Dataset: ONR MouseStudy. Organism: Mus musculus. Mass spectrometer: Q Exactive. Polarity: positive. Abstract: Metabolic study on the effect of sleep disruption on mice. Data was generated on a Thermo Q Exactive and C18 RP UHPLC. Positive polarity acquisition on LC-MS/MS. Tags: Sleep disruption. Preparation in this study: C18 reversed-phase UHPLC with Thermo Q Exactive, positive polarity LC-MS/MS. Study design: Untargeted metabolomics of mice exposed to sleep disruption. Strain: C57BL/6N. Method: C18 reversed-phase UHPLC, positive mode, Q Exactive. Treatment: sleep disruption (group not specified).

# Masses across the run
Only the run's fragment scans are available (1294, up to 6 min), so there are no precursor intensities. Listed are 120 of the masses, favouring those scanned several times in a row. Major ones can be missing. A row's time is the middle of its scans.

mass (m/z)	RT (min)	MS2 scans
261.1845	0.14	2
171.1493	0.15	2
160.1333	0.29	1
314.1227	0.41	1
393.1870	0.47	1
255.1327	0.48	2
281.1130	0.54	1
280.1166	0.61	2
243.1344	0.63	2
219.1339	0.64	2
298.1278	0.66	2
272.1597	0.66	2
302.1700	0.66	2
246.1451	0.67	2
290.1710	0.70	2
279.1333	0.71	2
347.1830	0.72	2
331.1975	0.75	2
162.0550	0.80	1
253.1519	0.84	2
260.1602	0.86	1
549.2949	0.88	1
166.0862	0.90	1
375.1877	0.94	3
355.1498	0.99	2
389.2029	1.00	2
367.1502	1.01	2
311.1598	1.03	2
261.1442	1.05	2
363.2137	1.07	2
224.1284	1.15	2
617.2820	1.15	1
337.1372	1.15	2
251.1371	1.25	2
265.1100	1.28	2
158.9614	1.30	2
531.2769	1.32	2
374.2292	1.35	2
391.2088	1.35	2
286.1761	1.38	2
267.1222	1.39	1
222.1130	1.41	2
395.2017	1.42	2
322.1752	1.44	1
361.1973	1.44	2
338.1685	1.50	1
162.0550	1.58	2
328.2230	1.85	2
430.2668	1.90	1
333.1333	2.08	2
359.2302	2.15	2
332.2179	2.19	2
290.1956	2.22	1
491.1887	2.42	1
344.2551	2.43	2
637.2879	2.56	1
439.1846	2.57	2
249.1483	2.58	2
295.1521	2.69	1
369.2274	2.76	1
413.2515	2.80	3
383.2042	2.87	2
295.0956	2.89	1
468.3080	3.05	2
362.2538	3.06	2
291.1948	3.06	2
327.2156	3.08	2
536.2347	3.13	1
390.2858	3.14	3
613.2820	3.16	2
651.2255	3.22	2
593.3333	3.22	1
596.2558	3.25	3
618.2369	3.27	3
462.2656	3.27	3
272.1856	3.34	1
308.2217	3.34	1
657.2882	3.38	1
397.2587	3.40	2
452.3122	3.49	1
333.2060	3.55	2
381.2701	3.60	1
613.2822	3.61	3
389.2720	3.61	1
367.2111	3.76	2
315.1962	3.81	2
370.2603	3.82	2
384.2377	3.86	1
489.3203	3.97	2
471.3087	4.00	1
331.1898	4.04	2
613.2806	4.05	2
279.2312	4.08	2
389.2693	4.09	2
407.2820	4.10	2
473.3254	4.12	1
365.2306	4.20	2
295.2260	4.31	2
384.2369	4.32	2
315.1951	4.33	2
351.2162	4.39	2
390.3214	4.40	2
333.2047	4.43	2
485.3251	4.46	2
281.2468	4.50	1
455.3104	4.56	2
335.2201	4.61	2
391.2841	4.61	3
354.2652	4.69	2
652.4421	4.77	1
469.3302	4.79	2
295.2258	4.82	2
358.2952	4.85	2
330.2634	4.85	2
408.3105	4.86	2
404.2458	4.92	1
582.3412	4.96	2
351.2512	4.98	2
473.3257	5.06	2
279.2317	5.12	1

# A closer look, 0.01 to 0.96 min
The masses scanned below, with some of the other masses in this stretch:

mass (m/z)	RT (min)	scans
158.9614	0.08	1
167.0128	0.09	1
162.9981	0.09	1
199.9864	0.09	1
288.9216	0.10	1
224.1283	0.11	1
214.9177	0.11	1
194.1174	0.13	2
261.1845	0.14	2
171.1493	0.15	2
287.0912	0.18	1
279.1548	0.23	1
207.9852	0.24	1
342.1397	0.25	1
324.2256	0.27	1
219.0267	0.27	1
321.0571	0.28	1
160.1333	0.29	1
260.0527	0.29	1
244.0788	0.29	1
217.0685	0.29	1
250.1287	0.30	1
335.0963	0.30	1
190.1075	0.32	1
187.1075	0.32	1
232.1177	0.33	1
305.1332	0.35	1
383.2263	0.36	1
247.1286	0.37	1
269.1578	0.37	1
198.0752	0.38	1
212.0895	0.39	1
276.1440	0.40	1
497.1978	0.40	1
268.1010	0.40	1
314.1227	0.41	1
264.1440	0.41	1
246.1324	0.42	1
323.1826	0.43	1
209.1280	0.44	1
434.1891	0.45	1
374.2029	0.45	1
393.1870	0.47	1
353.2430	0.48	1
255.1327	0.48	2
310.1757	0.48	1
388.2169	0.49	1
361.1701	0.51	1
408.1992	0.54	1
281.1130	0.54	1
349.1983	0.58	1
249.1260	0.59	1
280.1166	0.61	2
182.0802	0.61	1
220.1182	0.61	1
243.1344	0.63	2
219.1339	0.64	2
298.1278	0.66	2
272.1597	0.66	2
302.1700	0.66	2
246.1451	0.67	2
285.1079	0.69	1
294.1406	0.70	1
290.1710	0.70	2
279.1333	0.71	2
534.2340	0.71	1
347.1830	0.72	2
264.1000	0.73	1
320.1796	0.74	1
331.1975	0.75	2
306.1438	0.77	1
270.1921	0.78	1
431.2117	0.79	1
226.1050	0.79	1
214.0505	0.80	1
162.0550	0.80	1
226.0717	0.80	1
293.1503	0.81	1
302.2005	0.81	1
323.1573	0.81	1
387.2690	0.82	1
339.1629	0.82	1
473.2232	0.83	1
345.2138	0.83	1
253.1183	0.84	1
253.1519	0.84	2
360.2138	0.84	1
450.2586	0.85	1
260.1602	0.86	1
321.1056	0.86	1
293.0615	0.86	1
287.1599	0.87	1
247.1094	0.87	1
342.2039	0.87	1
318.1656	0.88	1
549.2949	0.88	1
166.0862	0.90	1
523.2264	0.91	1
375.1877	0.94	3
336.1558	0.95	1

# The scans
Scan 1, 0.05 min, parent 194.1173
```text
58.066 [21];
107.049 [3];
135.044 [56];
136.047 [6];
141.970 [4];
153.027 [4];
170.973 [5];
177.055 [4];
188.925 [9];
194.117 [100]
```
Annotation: The ion is C11H16NO2+. This scan alone may not settle the call.
Peak formulas, by exact mass: m/z 58.066 C3H8N+ | m/z 107.049 C7H7O+ | m/z 135.044 C8H7O2+ | m/z 194.117 precursor

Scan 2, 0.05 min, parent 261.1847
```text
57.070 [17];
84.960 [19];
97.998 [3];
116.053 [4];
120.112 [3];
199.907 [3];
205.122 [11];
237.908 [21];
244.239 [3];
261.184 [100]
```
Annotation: Tentative composition C17H25O2+. This scan alone may not settle the call.

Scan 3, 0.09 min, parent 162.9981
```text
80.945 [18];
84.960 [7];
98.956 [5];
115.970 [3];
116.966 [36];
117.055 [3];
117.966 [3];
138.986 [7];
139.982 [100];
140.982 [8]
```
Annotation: Likely inorganic or metal-containing ion.

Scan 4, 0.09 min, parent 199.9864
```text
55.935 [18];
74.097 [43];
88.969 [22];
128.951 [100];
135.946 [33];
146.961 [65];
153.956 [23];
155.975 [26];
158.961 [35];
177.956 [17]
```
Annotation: Reads as iron adduct ion (FeC5H8N2O3+).

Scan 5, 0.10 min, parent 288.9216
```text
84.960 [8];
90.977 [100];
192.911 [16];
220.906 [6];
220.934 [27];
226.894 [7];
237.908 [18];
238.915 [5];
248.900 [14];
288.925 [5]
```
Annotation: Likely inorganic or metal-containing ion.

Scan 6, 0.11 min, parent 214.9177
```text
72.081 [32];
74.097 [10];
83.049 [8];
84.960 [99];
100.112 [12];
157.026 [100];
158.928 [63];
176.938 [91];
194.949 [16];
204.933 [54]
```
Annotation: Likely inorganic or metal-containing ion.

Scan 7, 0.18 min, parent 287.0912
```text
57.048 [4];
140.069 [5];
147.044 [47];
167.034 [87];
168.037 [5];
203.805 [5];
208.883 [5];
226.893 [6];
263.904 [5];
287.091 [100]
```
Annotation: [M+H]+ of C16H14O5; best candidate, uncertain: Sakuranetin, COc1cc(O)c2c(c1)OC(c1ccc(O)cc1)CC2=O. This scan alone may not settle the call.
Peak formulas, by exact mass: m/z 147.044 C9H7O2+ | m/z 167.034 C8H7O4+ | m/z 287.091 precursor
Candidates for C16H14O5 [M+H]+, with the chance of each: 0.55 Sakuranetin, COc1cc(O)c2c(c1)OC(c1ccc(O)cc1)CC2=O | 0.06 Helichrysetin, COc1cc(O)cc(O)c1C(=O)C=Cc1ccc(O)cc1 | 0.04 COc1cc(O)cc2c1C(=O)CC(c1ccc(O)cc1)O2 | 0.03 COc1cc(O)cc2c1OC(c1ccc(O)cc1)CC2=O | 0.03 Poriol, Cc1c(O)cc2c(c1O)C(=O)CC(c1ccc(O)cc1)O2 | 0.29 not listed

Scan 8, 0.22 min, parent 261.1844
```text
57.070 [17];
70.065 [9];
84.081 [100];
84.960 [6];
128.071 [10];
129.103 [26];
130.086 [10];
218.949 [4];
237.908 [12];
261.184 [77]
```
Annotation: Small ions: 84.081 C5H10N+, 70.065 C4H8N+, 57.070 C4H9+. Commonly read as 84.081 (lysine or pipecolate immonium), though other structures fit.

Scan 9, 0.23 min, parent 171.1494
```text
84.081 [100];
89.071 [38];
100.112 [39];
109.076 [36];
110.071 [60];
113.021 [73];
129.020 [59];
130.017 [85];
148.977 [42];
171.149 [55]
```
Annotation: Tentative composition C9H19N2O+. This scan alone may not settle the call.

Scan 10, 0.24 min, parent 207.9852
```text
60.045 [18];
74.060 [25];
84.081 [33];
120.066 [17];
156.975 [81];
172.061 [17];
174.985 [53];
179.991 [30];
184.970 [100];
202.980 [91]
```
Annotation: Likely inorganic or metal-containing ion.

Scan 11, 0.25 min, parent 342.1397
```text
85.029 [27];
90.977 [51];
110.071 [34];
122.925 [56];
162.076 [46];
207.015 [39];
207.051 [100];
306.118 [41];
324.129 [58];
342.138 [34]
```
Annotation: C12H24NO10+; most likely C12H23NO10 as [M+H]+. No structure assigned. This scan alone may not settle the call.
Peak formulas, by exact mass: m/z 85.029 C4H5O2+ | m/z 162.076 C6H12NO4+ | m/z 207.051 C7H11O7+ | m/z 306.118 C12H20NO8+ | m/z 324.129 C12H22NO9+ | m/z 342.138 precursor

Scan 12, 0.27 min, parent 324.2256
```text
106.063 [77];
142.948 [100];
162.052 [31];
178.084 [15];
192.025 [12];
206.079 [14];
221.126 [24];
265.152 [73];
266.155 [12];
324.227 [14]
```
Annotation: Precursor loses C3H9N to 265.152.

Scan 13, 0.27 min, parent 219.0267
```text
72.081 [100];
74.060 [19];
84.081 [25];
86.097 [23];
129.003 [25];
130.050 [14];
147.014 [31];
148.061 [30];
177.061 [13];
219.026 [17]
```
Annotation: Small ions: 130.050 C5H8NO3+, 74.060 C3H8NO+.

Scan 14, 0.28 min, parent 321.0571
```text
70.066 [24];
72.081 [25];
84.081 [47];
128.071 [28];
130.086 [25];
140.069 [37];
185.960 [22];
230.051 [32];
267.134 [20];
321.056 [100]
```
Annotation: Small ions: 84.081 C5H10N+, 72.081 C4H10N+, 70.066 C4H8N+. Commonly read as 84.081 (lysine or pipecolate immonium), 70.066 (proline immonium), though other structures fit.

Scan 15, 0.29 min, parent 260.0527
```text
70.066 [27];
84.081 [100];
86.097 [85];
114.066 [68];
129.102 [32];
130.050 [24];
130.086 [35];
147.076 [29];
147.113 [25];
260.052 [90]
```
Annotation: [M+K]+ of C8H15NO6; a weak lead is N-acetylglucosamine, CC(=O)NC1C(O)OC(CO)C(O)C1O or something close to it. This ion alone may not settle the call.
Peak formulas, by exact mass: m/z 70.066 C4H8N+ | m/z 84.081 C5H10N+ | m/z 86.097 C5H12N+ | m/z 130.050 C5H8NO3+ | m/z 130.086 C6H12NO2+ | m/z 260.052 precursor

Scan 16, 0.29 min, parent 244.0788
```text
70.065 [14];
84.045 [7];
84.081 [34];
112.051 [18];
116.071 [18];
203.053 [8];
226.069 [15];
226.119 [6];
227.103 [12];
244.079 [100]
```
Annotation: Appears at about the same time as scan 15, and together they fit one molecule, C8H15NO6, as [M+K]+ there and [M+Na]+ here. So this ion is probably C8H15NNaO6+.
Peak formulas, by exact mass: m/z 70.065 C4H8N+ | m/z 84.045 C4H6NO+ | m/z 84.081 C5H10N+ | m/z 116.071 C5H10NO2+ | m/z 203.053 C6H12NaO6+ | m/z 226.069 C8H13NNaO5+ | m/z 244.079 precursor
Candidates for C8H15NO6 [M+Na]+, with the chance of each: 0.25 N-acetylglucosamine, CC(=O)NC1C(O)OC(CO)C(O)C1O | 0.14 CN(C=O)C1C(O)OC(CO)C(O)C1O | 0.09 N-Acetyl-D-Mannosamine, CC(=O)NC(C=O)C(O)C(O)C(O)CO | 0.52 not listed

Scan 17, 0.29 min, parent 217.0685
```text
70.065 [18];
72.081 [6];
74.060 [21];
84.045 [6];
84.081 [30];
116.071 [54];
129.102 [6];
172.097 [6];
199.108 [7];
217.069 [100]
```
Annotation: Small ions: 84.045 C4H6NO+, 74.060 C3H8NO+, 70.065 C4H8N+. Commonly read as 70.065 (proline immonium), though other structures fit.

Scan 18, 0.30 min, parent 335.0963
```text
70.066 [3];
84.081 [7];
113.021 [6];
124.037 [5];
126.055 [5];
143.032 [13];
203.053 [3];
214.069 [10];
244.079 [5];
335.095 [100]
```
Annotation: Small ions: 84.081 C5H10N+, 70.066 C4H8N+. Commonly read as 84.081 (lysine or pipecolate immonium), 70.066 (proline immonium), though other structures fit. Candidate ion formulas, none certain: C12H16N4NaO6+ 0.08.

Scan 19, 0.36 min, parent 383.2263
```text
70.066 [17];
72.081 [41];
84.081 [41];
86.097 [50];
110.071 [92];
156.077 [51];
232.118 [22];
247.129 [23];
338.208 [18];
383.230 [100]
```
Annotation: C18H31N4O5+; most likely C18H30N4O5 as [M+H]+. No structure assigned. This scan alone may not settle the call.
Peak formulas, by exact mass: m/z 70.066 C4H8N+ | m/z 72.081 C4H10N+ | m/z 84.081 C5H10N+ | m/z 86.097 C5H12N+ | m/z 110.071 C5H8N3+ | m/z 156.077 C6H10N3O2+ | m/z 232.118 C10H18NO5+ | m/z 247.129 C10H19N2O5+ | m/z 338.208 C17H28N3O4+ | m/z 383.230 precursor

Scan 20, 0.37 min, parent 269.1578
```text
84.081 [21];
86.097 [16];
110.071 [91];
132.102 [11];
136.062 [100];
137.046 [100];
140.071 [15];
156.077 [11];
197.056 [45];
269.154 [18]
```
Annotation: Small ions: 86.097 C5H12N+, 84.081 C5H10N+. Commonly read as 86.097 (leucine or isoleucine immonium), 84.081 (lysine or pipecolate immonium), though other structures fit.

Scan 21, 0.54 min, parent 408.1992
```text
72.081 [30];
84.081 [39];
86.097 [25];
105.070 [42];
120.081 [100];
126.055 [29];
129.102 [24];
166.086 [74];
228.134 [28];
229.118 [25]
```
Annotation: Precursor loses C6H12O6 to 228.134. Small ions: 120.081 C8H10N+, 105.070 C8H9+, 86.097 C5H12N+, 84.081 C5H10N+, 72.081 C4H10N+. Commonly read as 120.081 (phenylalanine immonium), 86.097 (leucine or isoleucine immonium), 84.081 (lysine or pipecolate immonium), though other structures fit.

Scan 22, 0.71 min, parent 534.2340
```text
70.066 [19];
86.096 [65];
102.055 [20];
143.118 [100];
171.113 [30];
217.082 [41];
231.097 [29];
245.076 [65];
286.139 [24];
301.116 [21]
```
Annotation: Small ions: 102.055 C4H8NO2+, 86.096 C5H12N+, 70.066 C4H8N+. Commonly read as 86.096 (leucine or isoleucine immonium), 70.066 (proline immonium), though other structures fit.

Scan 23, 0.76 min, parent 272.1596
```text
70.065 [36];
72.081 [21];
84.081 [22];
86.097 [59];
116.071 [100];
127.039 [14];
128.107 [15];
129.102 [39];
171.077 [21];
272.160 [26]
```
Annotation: C12H22N3O4+; most likely C12H21N3O4 as [M+H]+. No structure assigned.
Peak formulas, by exact mass: m/z 70.065 C4H8N+ | m/z 72.081 C4H10N+ | m/z 84.081 C5H10N+ | m/z 86.097 C5H12N+ | m/z 116.071 C5H10NO2+ | m/z 127.039 C6H7O3+ | m/z 128.107 C7H14NO+ | m/z 129.102 C6H13N2O+ | m/z 171.077 C7H11N2O3+ | m/z 272.160 precursor
Candidates for C12H21N3O4 [M+H]+, with the chance of each: 0.08 Gly-Val-Pro, CC(C)C(NC(=O)CN)C(=O)N1CCCC1C(=O)O | 0.03 CCC(C)C(NC(N)=O)C(=O)N1CCCC1C(=O)O (in silico) | 0.89 not listed

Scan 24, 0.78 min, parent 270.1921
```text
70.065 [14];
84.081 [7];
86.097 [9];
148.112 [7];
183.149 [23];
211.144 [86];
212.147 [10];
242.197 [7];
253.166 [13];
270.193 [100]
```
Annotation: [M+H]+ of C12H23N5O2; a weak lead is cyclo(L-Leu-Arg), CC(C)CC1NC(=O)C(CCCNC(=N)N)NC1=O or something close to it. Class: Carboxylic acids and derivatives.
Peak formulas, by exact mass: m/z 70.065 C4H8N+ | m/z 84.081 C5H10N+ | m/z 86.097 C5H12N+ | m/z 148.112 C10H14N+ | m/z 183.149 C10H19N2O+ | m/z 211.144 C11H19N2O2+ | m/z 242.197 C11H24N5O+ | m/z 253.166 C12H21N4O2+ | m/z 270.193 precursor
Candidates for C12H23N5O2 [M+H]+, with the chance of each: 0.36 cyclo(L-Leu-Arg), CC(C)CC1NC(=O)C(CCCNC(=N)N)NC1=O | 0.08 CCC(C)C1NC(=O)C(CCCNC(=N)N)NC1=O (in silico) | 0.56 not listed

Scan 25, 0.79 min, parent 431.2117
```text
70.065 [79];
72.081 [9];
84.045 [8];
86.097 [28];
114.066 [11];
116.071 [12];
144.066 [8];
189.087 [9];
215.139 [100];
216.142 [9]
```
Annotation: Small ions: 144.066 C6H10NO3+, 116.071 C5H10NO2+, 86.097 C5H12N+, 84.045 C4H6NO+, 72.081 C4H10N+, 70.065 C4H8N+. Commonly read as 86.097 (leucine or isoleucine immonium), 70.065 (proline immonium), though other structures fit. Candidate ion formulas, none certain: C22H31N4O3S+ 0.09.

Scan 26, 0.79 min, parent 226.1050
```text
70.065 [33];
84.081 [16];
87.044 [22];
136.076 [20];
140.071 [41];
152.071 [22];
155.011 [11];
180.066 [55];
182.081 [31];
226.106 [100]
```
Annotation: Tentative composition C9H17NNaO4+. This ion alone may not settle the call.
Peak formulas, by exact mass: m/z 70.065 C4H8N+ | m/z 84.081 C5H10N+ | m/z 87.044 C4H7O2+ | m/z 136.076 C8H10NO+ | m/z 140.071 C7H10NO2+ | m/z 152.071 C8H10NO2+ | m/z 226.106 precursor

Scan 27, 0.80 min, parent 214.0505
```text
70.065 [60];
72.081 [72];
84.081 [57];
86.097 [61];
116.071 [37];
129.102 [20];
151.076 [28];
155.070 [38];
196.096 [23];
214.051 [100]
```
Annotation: [M+Na]+ of C7H13NO3S; best candidate, uncertain: 3-(2-acetamidoethylsulfanyl)propanoic acid, CC(=O)NCCSCCC(=O)O. Class: Carboxylic acids and derivatives. This ion alone may not settle the call.
Peak formulas, by exact mass: m/z 70.065 C4H8N+ | m/z 72.081 C4H10N+ | m/z 84.081 C5H10N+ | m/z 86.097 C5H12N+ | m/z 116.071 C5H10NO2+ | m/z 214.051 precursor

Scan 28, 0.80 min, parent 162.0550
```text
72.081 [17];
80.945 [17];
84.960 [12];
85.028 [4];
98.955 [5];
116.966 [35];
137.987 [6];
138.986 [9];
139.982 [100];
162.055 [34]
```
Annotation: Tentative composition C9H8NO2+. The call may need more than this one scan. Some main peaks are unassigned, so the spectrum may be mixed.

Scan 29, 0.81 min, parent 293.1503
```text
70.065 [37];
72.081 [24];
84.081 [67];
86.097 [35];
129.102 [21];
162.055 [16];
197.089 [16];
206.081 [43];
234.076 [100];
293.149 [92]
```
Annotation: Tentative composition C15H21N2O4+. This scan alone may not settle the call.
Peak formulas, by exact mass: m/z 70.065 C4H8N+ | m/z 72.081 C4H10N+ | m/z 84.081 C5H10N+ | m/z 86.097 C5H12N+ | m/z 129.102 C6H13N2O+ | m/z 162.055 C9H8NO2+ | m/z 206.081 C11H12NO3+ | m/z 234.076 C12H12NO4+ | m/z 293.149 precursor

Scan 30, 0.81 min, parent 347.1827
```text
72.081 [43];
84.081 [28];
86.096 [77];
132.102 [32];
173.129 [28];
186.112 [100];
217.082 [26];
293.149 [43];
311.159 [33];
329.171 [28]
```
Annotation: Tentative composition C15H27N2O7+.
Peak formulas, by exact mass: m/z 72.081 C4H10N+ | m/z 84.081 C5H10N+ | m/z 86.096 C5H12N+ | m/z 132.102 C6H14NO2+ | m/z 173.129 C8H17N2O2+ | m/z 186.112 C9H16NO3+ | m/z 217.082 C8H13N2O5+ | m/z 293.149 C15H21N2O4+ | m/z 311.159 C15H23N2O5+ | m/z 329.171 C15H25N2O6+

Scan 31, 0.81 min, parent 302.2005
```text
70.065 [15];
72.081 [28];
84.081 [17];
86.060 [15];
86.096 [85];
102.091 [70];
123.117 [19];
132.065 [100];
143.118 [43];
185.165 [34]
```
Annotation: Small ions: 123.117 C9H15+, 86.096 C5H12N+, 86.060 C4H8NO+, 84.081 C5H10N+, 72.081 C4H10N+, 70.065 C4H8N+. Commonly read as 86.096 (leucine or isoleucine immonium), 84.081 (lysine or pipecolate immonium), 70.065 (proline immonium), though other structures fit.

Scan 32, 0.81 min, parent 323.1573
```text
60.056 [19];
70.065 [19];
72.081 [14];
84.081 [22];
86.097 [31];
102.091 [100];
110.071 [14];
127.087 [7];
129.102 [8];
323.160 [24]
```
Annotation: Small ions: 86.097 C5H12N+, 84.081 C5H10N+, 72.081 C4H10N+, 70.065 C4H8N+. Commonly read as 86.097 (leucine or isoleucine immonium), 84.081 (lysine or pipecolate immonium), 70.065 (proline immonium), though other structures fit.

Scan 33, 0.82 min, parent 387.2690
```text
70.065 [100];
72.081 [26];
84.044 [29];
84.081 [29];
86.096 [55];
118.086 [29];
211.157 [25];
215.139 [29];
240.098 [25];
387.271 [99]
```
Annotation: [M+H]+ of C17H34N6O4; a weak lead is isoleucylvalylarginine, CCC(C)C(N)C(=O)NC(C(=O)NC(CCCN=C(N)N)C(=O)O)C(C)C or something close to it. Class: Polypeptides.
Peak formulas, by exact mass: m/z 70.065 C4H8N+ | m/z 72.081 C4H10N+ | m/z 84.044 C4H6NO+ | m/z 84.081 C5H10N+ | m/z 86.096 C5H12N+ | m/z 118.086 C5H12NO2+ | m/z 215.139 C10H19N2O3+ | m/z 387.271 precursor

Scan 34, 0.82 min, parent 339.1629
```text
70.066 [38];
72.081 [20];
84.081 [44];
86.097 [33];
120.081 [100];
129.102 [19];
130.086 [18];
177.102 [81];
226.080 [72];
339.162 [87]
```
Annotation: C13H24N4NaO5+; most likely C13H24N4O5 as [M+Na]+. No structure assigned.
Peak formulas, by exact mass: m/z 70.066 C4H8N+ | m/z 72.081 C4H10N+ | m/z 84.081 C5H10N+ | m/z 86.097 C5H12N+ | m/z 120.081 C8H10N+ | m/z 129.102 C6H13N2O+ | m/z 130.086 C6H12NO2+ | m/z 177.102 C10H13N2O+ | m/z 226.080 C7H13N3NaO4+ | m/z 339.162 precursor

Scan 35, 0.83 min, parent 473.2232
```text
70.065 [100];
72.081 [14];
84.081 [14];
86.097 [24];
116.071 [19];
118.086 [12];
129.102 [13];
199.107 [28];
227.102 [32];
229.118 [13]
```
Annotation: C20H33N4O9+; most likely C20H32N4O9 as [M+H]+. No structure assigned. This scan alone may not settle the call.
Peak formulas, by exact mass: m/z 70.065 C4H8N+ | m/z 72.081 C4H10N+ | m/z 84.081 C5H10N+ | m/z 86.097 C5H12N+ | m/z 116.071 C5H10NO2+ | m/z 118.086 C5H12NO2+ | m/z 129.102 C6H13N2O+ | m/z 199.107 C9H15N2O3+ | m/z 227.102 C10H15N2O4+ | m/z 229.118 C10H17N2O4+
Candidates for C20H32N4O9 [M+H]+, with the chance of each: 0.10 CC(C)C(NC(=O)C(CCC(=O)O)NC(=O)C(CCC(=O)O)NC(=O)C1CCCN1)C(=O)O (in silico) | 0.90 not listed

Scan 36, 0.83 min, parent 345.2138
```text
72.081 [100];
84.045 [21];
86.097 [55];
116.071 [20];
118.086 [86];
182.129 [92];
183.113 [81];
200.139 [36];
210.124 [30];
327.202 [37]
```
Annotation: [M+H]+ of C15H28N4O5; a weak lead is Gln-Val-Val, CC(C)C(NC(=O)C(NC(=O)C(N)CCC(N)=O)C(C)C)C(=O)O or something close to it.
Peak formulas, by exact mass: m/z 72.081 C4H10N+ | m/z 84.045 C4H6NO+ | m/z 86.097 C5H12N+ | m/z 116.071 C5H10NO2+ | m/z 118.086 C5H12NO2+ | m/z 182.129 C9H16N3O+ | m/z 183.113 C9H15N2O2+ | m/z 200.139 C9H18N3O2+ | m/z 210.124 C10H16N3O2+ | m/z 327.202 C15H27N4O4+
Candidates for C15H28N4O5 [M+H]+, with the chance of each: 0.39 Gln-Val-Val, CC(C)C(NC(=O)C(NC(=O)C(N)CCC(N)=O)C(C)C)C(=O)O | 0.61 not listed

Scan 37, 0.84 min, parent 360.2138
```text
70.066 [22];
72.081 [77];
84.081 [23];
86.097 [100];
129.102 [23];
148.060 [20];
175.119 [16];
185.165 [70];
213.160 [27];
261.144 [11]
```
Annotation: [M+H]+ of C16H29N3O6; a weak lead is Leu-Val-Glu, CC(C)CC(N)C(=O)NC(C(=O)NC(CCC(=O)O)C(=O)O)C(C)C or something close to it. Class: Polypeptides.
Peak formulas, by exact mass: m/z 70.066 C4H8N+ | m/z 72.081 C4H10N+ | m/z 84.081 C5H10N+ | m/z 86.097 C5H12N+ | m/z 129.102 C6H13N2O+ | m/z 148.060 C5H10NO4+ | m/z 185.165 C10H21N2O+ | m/z 213.160 C11H21N2O2+ | m/z 261.144 C11H21N2O5+
Candidates for C16H29N3O6 [M+H]+, with the chance of each: 0.08 Leu-Val-Glu, CC(C)CC(N)C(=O)NC(C(=O)NC(CCC(=O)O)C(=O)O)C(C)C | 0.06 Val-Leu-Glu, CC(C)CC(NC(=O)C(N)C(C)C)C(=O)NC(CCC(=O)O)C(=O)O | 0.86 not listed

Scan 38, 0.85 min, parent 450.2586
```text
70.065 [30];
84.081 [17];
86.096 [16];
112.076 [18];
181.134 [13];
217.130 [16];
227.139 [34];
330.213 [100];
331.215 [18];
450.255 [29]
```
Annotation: Tentative composition C21H41NO7P+. The call may need more than this one scan.

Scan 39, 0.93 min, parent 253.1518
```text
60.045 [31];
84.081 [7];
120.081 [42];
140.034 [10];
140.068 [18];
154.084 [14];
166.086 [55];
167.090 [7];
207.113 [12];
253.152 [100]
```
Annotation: Tentative composition C11H22N2NaO3+. Class: Carboxylic acids and derivatives.
Peak formulas, by exact mass: m/z 60.045 C2H6NO+ | m/z 84.081 C5H10N+ | m/z 120.081 C8H10N+ | m/z 140.068 C5H11NNaO2+ | m/z 154.084 C6H13NNaO2+ | m/z 166.086 C9H12NO2+ | m/z 253.152 precursor

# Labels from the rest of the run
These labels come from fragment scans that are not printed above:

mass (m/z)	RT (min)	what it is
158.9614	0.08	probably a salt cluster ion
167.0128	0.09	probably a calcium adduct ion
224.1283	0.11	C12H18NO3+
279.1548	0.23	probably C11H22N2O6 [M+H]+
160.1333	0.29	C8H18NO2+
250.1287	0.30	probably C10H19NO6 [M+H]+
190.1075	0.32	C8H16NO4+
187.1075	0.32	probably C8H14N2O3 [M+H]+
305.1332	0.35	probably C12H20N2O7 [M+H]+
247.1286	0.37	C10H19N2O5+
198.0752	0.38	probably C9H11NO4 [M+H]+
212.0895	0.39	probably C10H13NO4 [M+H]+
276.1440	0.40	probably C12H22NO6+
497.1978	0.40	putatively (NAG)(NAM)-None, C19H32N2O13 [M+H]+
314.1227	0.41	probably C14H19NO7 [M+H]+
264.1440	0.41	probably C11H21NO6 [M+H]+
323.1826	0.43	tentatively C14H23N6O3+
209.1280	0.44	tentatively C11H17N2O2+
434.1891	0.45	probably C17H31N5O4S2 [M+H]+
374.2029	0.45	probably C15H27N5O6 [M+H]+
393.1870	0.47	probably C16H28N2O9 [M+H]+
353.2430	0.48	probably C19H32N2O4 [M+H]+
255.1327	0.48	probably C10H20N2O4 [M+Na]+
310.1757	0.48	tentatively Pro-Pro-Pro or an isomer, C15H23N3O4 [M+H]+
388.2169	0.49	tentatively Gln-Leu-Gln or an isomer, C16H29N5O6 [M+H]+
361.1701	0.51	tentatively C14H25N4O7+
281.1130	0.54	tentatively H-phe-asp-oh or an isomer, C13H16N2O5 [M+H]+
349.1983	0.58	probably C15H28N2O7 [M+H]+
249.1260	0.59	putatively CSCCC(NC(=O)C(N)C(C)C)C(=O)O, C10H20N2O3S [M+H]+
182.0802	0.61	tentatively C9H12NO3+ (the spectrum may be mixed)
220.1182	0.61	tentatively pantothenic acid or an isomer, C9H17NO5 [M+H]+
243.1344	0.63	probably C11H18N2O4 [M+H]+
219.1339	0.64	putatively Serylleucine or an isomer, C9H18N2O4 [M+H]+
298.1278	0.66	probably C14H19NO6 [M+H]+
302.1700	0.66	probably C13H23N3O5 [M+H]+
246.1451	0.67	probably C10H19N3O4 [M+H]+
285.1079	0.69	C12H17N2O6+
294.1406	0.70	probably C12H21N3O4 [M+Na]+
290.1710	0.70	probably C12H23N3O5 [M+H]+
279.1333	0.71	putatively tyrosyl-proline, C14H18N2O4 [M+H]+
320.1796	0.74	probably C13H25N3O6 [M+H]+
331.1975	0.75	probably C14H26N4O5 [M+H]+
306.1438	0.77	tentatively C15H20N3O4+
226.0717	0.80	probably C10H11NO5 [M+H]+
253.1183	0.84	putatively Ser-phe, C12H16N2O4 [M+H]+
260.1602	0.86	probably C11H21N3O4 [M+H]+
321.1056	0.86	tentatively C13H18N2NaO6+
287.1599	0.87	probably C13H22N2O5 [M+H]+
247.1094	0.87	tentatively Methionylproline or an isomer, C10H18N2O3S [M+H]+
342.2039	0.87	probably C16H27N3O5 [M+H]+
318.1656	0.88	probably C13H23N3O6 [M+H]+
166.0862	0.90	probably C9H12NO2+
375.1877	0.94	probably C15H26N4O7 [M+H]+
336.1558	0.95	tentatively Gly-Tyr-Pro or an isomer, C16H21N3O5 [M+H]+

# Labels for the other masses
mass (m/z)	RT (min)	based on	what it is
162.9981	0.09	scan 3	probably an inorganic or metal-containing ion
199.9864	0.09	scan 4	probably an iron adduct ion
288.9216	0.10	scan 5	probably an inorganic or metal-containing ion
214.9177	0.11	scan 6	probably an inorganic or metal-containing ion
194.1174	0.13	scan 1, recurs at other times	probably C11H16NO2+ (perhaps background, or a peak's tail)
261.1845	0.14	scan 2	tentatively C17H25O2+
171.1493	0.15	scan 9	tentatively C9H19N2O+
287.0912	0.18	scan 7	tentatively Sakuranetin, C16H14O5 [M+H]+
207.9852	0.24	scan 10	probably an inorganic or metal-containing ion
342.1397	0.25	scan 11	probably C12H23NO10 [M+H]+
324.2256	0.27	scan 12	no label
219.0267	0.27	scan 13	no label
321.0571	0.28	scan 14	no label
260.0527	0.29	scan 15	tentatively N-acetylglucosamine or an isomer, C8H15NO6 [M+K]+
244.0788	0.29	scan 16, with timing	probably [M+Na]+ of the molecule that gives 260.0527 (tentatively N-acetylglucosamine or an isomer)
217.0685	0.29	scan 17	no label
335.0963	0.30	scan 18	no label
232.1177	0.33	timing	probably [M+H-H2O]+ of the molecule that gives 250.1287 (C10H19NO6)
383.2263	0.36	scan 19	probably C18H30N4O5 [M+H]+
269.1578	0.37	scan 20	no label
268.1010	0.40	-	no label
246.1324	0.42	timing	probably [M+H-H2O]+ of the molecule that gives 264.1440 (C11H21NO6)
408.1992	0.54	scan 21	no label
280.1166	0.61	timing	probably [M+H-H2O]+ of the molecule that gives 298.1278 (C14H19NO6)
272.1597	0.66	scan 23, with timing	probably [M+H-H2O]+ of the molecule that gives 290.1710 (C12H23N3O5)
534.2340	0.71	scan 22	no label
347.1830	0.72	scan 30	tentatively C15H27N2O7+
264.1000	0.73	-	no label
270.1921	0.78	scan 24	tentatively cyclo(L-Leu-Arg) or an isomer, C12H23N5O2 [M+H]+
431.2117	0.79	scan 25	no label
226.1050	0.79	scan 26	tentatively C9H17NNaO4+
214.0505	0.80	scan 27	tentatively 3-(2-acetamidoethylsulfanyl)propanoic acid, C7H13NO3S [M+Na]+
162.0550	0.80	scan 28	tentatively C9H8NO2+ (the spectrum may be mixed)
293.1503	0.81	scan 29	tentatively C15H21N2O4+
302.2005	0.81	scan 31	no label
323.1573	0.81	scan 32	no label
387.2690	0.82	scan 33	tentatively isoleucylvalylarginine or an isomer, C17H34N6O4 [M+H]+
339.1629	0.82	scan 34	probably C13H24N4O5 [M+Na]+
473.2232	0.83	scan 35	probably C20H32N4O9 [M+H]+
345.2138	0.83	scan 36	tentatively Gln-Val-Val or an isomer, C15H28N4O5 [M+H]+
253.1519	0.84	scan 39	tentatively C11H22N2NaO3+
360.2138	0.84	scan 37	tentatively Leu-Val-Glu or an isomer, C16H29N3O6 [M+H]+
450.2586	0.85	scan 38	tentatively C21H41NO7P+
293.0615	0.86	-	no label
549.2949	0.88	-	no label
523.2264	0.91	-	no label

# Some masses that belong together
- At 0.29 min, 2 masses probably come from one molecule, tentatively N-acetylglucosamine or an isomer (C8H15NO6): 260.0527 [M+K]+ and 244.0788 [M+Na]+.
- At 0.30 min, 2 masses probably come from one molecule, C10H19NO6: 250.1287 [M+H]+ and 232.1177 [M+H-H2O]+.
- At 0.41 min, 2 masses probably come from one molecule, C11H21NO6: 264.1440 [M+H]+ and 246.1324 [M+H-H2O]+.
- At 0.66 min, 2 masses probably come from one molecule, C14H19NO6: 298.1278 [M+H]+ and 280.1166 [M+H-H2O]+.
- At 0.70 min, 2 masses probably come from one molecule, C12H23N3O5: 290.1710 [M+H]+ and 272.1597 [M+H-H2O]+.